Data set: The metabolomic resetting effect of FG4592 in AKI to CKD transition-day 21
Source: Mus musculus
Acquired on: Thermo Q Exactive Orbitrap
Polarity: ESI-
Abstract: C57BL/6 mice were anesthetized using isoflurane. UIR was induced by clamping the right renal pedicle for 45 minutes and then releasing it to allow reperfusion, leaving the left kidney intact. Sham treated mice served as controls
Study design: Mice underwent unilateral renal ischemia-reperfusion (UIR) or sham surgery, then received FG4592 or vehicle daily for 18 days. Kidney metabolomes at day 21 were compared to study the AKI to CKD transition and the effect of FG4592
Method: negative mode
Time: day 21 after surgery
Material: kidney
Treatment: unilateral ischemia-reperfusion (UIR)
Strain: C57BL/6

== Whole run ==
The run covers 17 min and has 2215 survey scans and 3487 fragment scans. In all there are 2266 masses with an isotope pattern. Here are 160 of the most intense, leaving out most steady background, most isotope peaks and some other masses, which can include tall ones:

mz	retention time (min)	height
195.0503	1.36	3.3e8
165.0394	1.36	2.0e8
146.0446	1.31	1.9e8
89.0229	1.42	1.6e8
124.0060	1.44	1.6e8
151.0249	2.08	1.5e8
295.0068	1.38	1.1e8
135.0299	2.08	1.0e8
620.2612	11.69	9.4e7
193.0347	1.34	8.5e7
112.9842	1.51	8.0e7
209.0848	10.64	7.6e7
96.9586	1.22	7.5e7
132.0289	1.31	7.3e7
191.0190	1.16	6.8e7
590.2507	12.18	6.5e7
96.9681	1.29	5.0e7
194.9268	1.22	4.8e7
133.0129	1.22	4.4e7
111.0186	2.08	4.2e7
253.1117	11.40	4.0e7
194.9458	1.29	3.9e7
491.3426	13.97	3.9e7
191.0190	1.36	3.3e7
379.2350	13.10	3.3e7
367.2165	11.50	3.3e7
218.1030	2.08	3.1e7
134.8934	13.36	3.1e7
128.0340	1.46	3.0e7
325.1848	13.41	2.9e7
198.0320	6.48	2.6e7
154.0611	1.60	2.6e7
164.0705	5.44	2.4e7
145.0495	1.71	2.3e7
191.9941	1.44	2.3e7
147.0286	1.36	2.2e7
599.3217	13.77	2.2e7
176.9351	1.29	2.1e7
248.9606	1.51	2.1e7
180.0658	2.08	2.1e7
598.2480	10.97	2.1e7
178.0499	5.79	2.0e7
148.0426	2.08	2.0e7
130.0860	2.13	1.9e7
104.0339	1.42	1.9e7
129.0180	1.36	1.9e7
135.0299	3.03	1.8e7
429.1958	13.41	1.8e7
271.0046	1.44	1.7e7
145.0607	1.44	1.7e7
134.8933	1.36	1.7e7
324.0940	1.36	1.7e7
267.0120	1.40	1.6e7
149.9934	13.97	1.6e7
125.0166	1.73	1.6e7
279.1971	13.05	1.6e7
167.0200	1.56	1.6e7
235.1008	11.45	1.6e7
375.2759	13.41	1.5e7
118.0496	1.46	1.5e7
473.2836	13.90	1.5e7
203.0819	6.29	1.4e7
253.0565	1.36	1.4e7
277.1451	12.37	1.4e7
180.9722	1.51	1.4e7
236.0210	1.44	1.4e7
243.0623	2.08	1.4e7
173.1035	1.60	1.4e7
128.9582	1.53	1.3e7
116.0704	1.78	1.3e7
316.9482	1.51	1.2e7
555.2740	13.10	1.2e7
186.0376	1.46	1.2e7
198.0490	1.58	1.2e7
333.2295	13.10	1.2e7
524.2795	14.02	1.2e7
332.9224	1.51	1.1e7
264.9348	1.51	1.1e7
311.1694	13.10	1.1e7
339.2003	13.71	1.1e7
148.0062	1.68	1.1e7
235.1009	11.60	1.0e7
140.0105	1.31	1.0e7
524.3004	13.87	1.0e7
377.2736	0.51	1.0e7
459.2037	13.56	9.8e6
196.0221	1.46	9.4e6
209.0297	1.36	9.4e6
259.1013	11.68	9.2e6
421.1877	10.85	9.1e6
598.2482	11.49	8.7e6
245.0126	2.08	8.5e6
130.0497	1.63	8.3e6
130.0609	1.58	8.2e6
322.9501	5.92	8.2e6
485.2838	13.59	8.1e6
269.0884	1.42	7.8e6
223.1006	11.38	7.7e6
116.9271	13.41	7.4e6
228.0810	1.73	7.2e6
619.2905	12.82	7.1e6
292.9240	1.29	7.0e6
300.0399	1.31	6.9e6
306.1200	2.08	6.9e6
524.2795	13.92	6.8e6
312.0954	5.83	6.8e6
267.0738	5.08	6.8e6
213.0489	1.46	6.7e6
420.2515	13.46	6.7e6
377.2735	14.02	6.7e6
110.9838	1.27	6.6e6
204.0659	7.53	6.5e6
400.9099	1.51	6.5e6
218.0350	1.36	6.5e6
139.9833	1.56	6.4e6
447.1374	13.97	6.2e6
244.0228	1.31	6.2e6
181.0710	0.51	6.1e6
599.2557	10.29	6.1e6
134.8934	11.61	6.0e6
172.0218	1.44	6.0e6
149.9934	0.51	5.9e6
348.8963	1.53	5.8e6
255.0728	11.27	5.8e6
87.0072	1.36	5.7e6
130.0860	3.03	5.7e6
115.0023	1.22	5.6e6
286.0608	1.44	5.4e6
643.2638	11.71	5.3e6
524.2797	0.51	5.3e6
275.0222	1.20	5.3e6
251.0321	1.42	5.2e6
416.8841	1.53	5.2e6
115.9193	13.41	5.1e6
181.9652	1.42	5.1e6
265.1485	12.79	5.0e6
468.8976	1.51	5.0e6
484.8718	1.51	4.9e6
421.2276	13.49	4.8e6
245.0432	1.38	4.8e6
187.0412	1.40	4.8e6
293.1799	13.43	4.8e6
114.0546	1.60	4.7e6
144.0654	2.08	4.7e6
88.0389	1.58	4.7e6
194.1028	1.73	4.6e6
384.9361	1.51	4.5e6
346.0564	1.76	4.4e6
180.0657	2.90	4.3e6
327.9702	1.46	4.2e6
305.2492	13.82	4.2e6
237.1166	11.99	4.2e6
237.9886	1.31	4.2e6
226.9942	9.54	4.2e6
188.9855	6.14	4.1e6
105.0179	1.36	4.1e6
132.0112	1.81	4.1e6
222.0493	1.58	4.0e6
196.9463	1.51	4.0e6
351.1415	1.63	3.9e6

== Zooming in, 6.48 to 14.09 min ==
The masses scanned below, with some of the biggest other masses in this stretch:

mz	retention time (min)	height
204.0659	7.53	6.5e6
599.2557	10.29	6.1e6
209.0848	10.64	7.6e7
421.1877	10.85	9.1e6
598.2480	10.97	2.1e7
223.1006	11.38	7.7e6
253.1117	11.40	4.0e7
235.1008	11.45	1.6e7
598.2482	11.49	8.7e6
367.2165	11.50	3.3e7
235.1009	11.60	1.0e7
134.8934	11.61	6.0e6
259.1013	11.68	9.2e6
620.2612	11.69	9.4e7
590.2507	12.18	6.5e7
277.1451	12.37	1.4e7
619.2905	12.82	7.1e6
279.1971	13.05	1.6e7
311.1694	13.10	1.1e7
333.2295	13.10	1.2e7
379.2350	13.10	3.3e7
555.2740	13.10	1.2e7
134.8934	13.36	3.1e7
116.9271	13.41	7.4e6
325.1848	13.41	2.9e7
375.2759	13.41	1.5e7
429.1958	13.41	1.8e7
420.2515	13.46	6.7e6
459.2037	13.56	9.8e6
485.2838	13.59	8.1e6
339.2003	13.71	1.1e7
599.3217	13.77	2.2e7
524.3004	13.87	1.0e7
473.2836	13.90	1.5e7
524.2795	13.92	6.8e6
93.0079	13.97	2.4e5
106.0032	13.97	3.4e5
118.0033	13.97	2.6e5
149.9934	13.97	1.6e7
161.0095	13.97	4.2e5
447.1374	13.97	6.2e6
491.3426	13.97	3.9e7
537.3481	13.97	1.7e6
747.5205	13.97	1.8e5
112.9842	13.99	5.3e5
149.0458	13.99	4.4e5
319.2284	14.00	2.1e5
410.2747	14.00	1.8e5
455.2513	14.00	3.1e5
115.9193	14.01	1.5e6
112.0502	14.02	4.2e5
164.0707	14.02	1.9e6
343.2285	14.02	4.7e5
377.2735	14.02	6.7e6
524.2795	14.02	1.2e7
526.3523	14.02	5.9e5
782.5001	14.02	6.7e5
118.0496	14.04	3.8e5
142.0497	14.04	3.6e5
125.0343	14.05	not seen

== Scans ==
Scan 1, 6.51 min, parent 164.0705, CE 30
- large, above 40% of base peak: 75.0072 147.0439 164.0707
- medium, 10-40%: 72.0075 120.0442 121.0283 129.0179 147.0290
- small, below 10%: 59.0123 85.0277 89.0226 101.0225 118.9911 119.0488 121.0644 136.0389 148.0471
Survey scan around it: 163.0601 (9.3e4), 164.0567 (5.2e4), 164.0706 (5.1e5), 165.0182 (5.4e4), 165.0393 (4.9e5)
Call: Tentatively Phenylalanine, NC(Cc1ccccc1)C(=O)O (C9H11NO2, [M-H]-). Class: Carboxylic acids and derivatives.
Peak formulas, by exact mass: 164.0707 C9H10NO2- precursor | 147.0439 C9H7O2- | 121.0283 C7H5O2- | 120.0442 C7H6NO- | 119.0488 C8H7O- | 85.0277 C4H5O2- | 72.0075 C2H2NO2- | 59.0123 C2H3O2-
Possible structures for C9H11NO2 [M-H]- (probability): 0.53 Phenylalanine, NC(Cc1ccccc1)C(=O)O | 0.47 other

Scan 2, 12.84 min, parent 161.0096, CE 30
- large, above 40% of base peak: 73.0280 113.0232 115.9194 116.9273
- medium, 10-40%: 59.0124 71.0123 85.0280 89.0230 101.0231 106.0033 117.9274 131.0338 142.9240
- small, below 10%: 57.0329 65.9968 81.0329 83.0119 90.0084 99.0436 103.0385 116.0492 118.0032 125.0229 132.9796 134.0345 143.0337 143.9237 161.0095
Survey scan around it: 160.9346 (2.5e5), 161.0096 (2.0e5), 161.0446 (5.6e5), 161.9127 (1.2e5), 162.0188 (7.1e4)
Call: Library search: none. No formula scored well. By mass alone: 89.0230 C3H5O3-, 73.0280 C3H5O2-, 71.0123 C3H3O2-, 59.0124 C2H3O2-. The spectrum may be mixed.

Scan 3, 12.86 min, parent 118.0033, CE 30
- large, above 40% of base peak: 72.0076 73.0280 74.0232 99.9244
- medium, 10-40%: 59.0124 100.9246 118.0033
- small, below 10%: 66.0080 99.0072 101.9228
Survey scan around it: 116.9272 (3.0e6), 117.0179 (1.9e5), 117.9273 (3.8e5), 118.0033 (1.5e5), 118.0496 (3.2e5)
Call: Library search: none. No formula scored well. The spectrum may be mixed.

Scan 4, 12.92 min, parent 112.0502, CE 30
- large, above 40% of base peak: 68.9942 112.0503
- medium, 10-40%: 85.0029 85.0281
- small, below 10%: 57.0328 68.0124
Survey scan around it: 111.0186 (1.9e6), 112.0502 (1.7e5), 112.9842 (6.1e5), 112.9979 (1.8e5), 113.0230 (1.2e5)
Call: Tentative composition C4H6N3O-. The spectrum may be mixed.

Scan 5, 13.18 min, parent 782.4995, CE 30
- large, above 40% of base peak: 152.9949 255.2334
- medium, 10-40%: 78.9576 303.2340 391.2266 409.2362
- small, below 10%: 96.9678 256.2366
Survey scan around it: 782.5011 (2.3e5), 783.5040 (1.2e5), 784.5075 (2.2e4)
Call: Likely formula C42H74NO10P ([M-H]-, ion C42H73NO10P-). Class: Glycerophospholipids.
Peak formulas, by exact mass: 255.2334 C16H31O2- | 152.9949 C3H6O5P- | 78.9576 O3P-

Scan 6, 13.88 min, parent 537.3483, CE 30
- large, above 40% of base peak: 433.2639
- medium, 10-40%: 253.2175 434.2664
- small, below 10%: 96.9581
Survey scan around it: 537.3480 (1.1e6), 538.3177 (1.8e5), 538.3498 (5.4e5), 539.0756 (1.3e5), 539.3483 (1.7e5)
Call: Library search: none. Formula candidates: C29H49N2O7- 0.08.

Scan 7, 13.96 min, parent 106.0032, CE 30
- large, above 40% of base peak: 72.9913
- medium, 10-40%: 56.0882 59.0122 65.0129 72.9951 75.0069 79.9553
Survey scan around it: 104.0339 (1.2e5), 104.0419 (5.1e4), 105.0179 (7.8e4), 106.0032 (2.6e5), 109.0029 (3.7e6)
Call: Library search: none. No formula scored well.

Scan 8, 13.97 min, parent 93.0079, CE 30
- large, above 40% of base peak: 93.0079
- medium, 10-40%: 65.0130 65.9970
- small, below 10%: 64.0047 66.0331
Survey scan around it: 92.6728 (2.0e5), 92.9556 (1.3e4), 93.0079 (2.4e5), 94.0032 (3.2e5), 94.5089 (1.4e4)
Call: Likely formula C4H2N2O ([M-H]-, ion C4HN2O-). This scan alone may not settle the call.
Peak formulas, by exact mass: 93.0079 C4HN2O- precursor | 65.9970 C3NO- | 65.0130 C3HN2-
Possible structures for C4H2N2O [M-H]- (probability): 0.46 2-(hydroxymethylidene)propanedinitrile, N#CC(C#N)=CO | 0.54 other

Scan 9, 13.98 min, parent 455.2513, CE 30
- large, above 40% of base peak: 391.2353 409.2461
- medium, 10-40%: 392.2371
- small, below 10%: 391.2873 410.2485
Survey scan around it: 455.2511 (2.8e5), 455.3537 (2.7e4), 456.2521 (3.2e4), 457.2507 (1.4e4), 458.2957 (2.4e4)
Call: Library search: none. No formula scored well. Mass differences fit CH2O2 to 409.2461, CH2O2 + H2O to 391.2353.

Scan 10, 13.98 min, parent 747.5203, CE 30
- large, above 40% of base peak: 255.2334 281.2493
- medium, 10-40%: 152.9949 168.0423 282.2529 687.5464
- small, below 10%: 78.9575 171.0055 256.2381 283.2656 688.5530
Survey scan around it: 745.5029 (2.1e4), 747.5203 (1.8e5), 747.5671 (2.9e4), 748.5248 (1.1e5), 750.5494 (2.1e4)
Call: The ion is C40H76O10P-.

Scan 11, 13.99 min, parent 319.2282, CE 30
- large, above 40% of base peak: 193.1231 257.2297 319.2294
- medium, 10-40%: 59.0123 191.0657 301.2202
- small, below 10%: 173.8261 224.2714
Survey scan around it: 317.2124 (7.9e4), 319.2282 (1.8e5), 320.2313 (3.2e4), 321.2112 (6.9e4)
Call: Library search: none. Formula candidates: C17H35O3S- 0.24. By mass alone: 59.0123 C2H3O2-.

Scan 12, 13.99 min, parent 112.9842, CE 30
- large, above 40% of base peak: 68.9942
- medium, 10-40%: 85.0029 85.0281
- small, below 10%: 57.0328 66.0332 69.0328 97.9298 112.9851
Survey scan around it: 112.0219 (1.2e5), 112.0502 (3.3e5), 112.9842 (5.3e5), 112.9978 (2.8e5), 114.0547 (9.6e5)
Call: [M-H]- of C2HF3O2, probably Trifluoroacetic acid, O=C(O)C(F)(F)F. This scan alone may not settle the call.
Peak formulas, by exact mass: 112.9851 C2F3O2- precursor | 68.9942 CF3-
Possible structures for C2HF3O2 [M-H]- (probability): 0.77 Trifluoroacetic acid, O=C(O)C(F)(F)F | 0.23 other

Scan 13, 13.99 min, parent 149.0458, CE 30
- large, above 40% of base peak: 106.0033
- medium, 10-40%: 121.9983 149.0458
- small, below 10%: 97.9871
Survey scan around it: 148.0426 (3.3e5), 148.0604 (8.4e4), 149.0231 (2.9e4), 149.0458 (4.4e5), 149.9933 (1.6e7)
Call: Tentative composition C5H9O5-. Another ion of the same compound would help confirm this. Much of the strong signal is not assigned to this ion.

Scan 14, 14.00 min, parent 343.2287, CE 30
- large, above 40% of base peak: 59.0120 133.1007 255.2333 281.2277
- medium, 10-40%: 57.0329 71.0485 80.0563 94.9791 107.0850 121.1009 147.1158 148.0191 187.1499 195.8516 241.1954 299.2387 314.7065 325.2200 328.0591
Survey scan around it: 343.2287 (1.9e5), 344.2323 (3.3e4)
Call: Tentative composition C22H31O3-.
Peak formulas, by exact mass: 281.2277 C21H29- | 241.1954 C18H25- | 147.1158 C11H15- | 133.1007 C10H13- | 121.1009 C9H13- | 107.0850 C8H11- | 71.0485 C4H7O- | 59.0120 C2H3O2- | 57.0329 C3H5O-

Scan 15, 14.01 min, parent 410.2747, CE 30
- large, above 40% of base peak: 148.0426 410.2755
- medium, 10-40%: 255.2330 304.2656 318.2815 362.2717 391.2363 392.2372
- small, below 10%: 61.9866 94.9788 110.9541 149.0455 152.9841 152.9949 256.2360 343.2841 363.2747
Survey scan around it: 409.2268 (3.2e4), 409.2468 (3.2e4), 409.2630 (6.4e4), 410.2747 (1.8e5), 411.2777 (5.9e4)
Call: Tentatively the lipid FA 18:2 amide of methionine (C23H41NO3S, [M-H]-).
Peak formulas, by exact mass: 255.2330 C16H31O2- | 148.0426 C5H10NO2S- | 94.9788 CH3O3S-

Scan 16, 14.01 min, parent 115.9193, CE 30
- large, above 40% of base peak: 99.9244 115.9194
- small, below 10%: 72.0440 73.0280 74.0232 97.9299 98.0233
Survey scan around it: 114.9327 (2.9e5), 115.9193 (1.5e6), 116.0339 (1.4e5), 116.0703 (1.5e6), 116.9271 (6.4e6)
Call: Likely inorganic or metal-containing ion. The spectrum may be mixed.

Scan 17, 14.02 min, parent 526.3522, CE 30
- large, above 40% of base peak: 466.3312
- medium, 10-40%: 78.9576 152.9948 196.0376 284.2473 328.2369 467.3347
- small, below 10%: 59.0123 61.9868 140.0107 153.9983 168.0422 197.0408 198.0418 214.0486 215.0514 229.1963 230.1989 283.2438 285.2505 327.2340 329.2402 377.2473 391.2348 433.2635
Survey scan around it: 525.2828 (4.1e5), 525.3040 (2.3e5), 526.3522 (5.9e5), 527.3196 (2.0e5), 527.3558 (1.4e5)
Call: The ion is C25H53NO8P-. This scan alone may not settle the call.

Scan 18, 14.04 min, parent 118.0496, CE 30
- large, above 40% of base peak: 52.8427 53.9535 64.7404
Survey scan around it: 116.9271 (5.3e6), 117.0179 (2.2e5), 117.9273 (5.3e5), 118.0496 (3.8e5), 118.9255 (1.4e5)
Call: Tentative composition C4H8NO3-. This scan alone may not settle the call. Much of the strong signal is not assigned to this ion. The spectrum may be mixed.

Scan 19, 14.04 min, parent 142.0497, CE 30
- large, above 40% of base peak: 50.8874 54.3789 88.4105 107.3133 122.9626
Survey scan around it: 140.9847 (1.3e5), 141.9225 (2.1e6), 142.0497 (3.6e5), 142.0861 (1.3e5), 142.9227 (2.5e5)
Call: Likely inorganic or metal-containing ion. This scan alone may not settle the call. The spectrum may be mixed.

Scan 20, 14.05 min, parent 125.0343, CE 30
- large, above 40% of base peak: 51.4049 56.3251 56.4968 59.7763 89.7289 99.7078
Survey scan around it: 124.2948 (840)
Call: Tentative composition C5H5N2O2-. This scan alone may not settle the call. Much of the strong signal is not assigned to this ion.

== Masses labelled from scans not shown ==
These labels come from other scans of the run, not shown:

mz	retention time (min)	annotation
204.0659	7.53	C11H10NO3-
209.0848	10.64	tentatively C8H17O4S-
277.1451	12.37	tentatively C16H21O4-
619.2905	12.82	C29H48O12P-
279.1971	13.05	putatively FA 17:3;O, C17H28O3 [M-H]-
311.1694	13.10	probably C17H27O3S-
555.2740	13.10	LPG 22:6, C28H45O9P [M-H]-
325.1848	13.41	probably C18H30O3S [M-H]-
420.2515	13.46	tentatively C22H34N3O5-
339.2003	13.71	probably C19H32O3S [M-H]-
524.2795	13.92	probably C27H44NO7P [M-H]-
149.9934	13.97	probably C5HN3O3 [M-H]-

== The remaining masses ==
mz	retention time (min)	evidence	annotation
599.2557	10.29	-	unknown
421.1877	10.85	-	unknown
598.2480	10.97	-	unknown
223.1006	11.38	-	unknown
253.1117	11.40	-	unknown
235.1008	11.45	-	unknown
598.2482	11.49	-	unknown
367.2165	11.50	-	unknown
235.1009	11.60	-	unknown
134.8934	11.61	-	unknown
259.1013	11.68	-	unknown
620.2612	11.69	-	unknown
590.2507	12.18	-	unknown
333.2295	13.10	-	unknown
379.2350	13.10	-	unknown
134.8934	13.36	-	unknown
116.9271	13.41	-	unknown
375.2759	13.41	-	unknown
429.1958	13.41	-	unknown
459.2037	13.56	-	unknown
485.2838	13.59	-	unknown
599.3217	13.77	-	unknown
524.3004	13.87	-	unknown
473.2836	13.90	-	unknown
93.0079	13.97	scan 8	probably C4H2N2O [M-H]-
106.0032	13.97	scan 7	unknown
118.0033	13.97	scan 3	unknown
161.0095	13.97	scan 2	unknown
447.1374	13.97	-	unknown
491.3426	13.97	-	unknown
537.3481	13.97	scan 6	unknown
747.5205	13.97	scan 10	probably C40H76O10P-
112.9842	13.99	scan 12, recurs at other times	likely Trifluoroacetic acid, C2HF3O2 [M-H]-, usually a lab contaminant (perhaps background, or a peak's tail)
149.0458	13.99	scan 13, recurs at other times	tentatively C5H9O5- (the spectrum may be mixed) (perhaps background, or a peak's tail)
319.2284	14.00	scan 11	unknown
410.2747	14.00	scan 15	tentatively FA 18:2 amide of methionine, C23H41NO3S [M-H]-
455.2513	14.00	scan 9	unknown
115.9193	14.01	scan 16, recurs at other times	probably an inorganic or metal-containing ion (perhaps background, or a peak's tail)
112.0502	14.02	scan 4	tentatively C4H6N3O- (the spectrum may be mixed)
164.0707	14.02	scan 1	tentatively Phenylalanine, C9H11NO2 [M-H]-
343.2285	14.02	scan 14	tentatively C22H31O3-
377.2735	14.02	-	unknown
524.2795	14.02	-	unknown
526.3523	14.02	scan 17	probably C25H53NO8P-
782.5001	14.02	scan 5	probably C42H74NO10P [M-H]-
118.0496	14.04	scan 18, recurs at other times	tentatively C4H8NO3- (the spectrum may be mixed) (perhaps background, or a peak's tail)
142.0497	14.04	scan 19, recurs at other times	probably an inorganic or metal-containing ion (perhaps background, or a peak's tail)
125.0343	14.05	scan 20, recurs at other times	tentatively C5H5N2O2- (the spectrum may be mixed) (not in the survey scan, so doubtful) (perhaps background, or a peak's tail)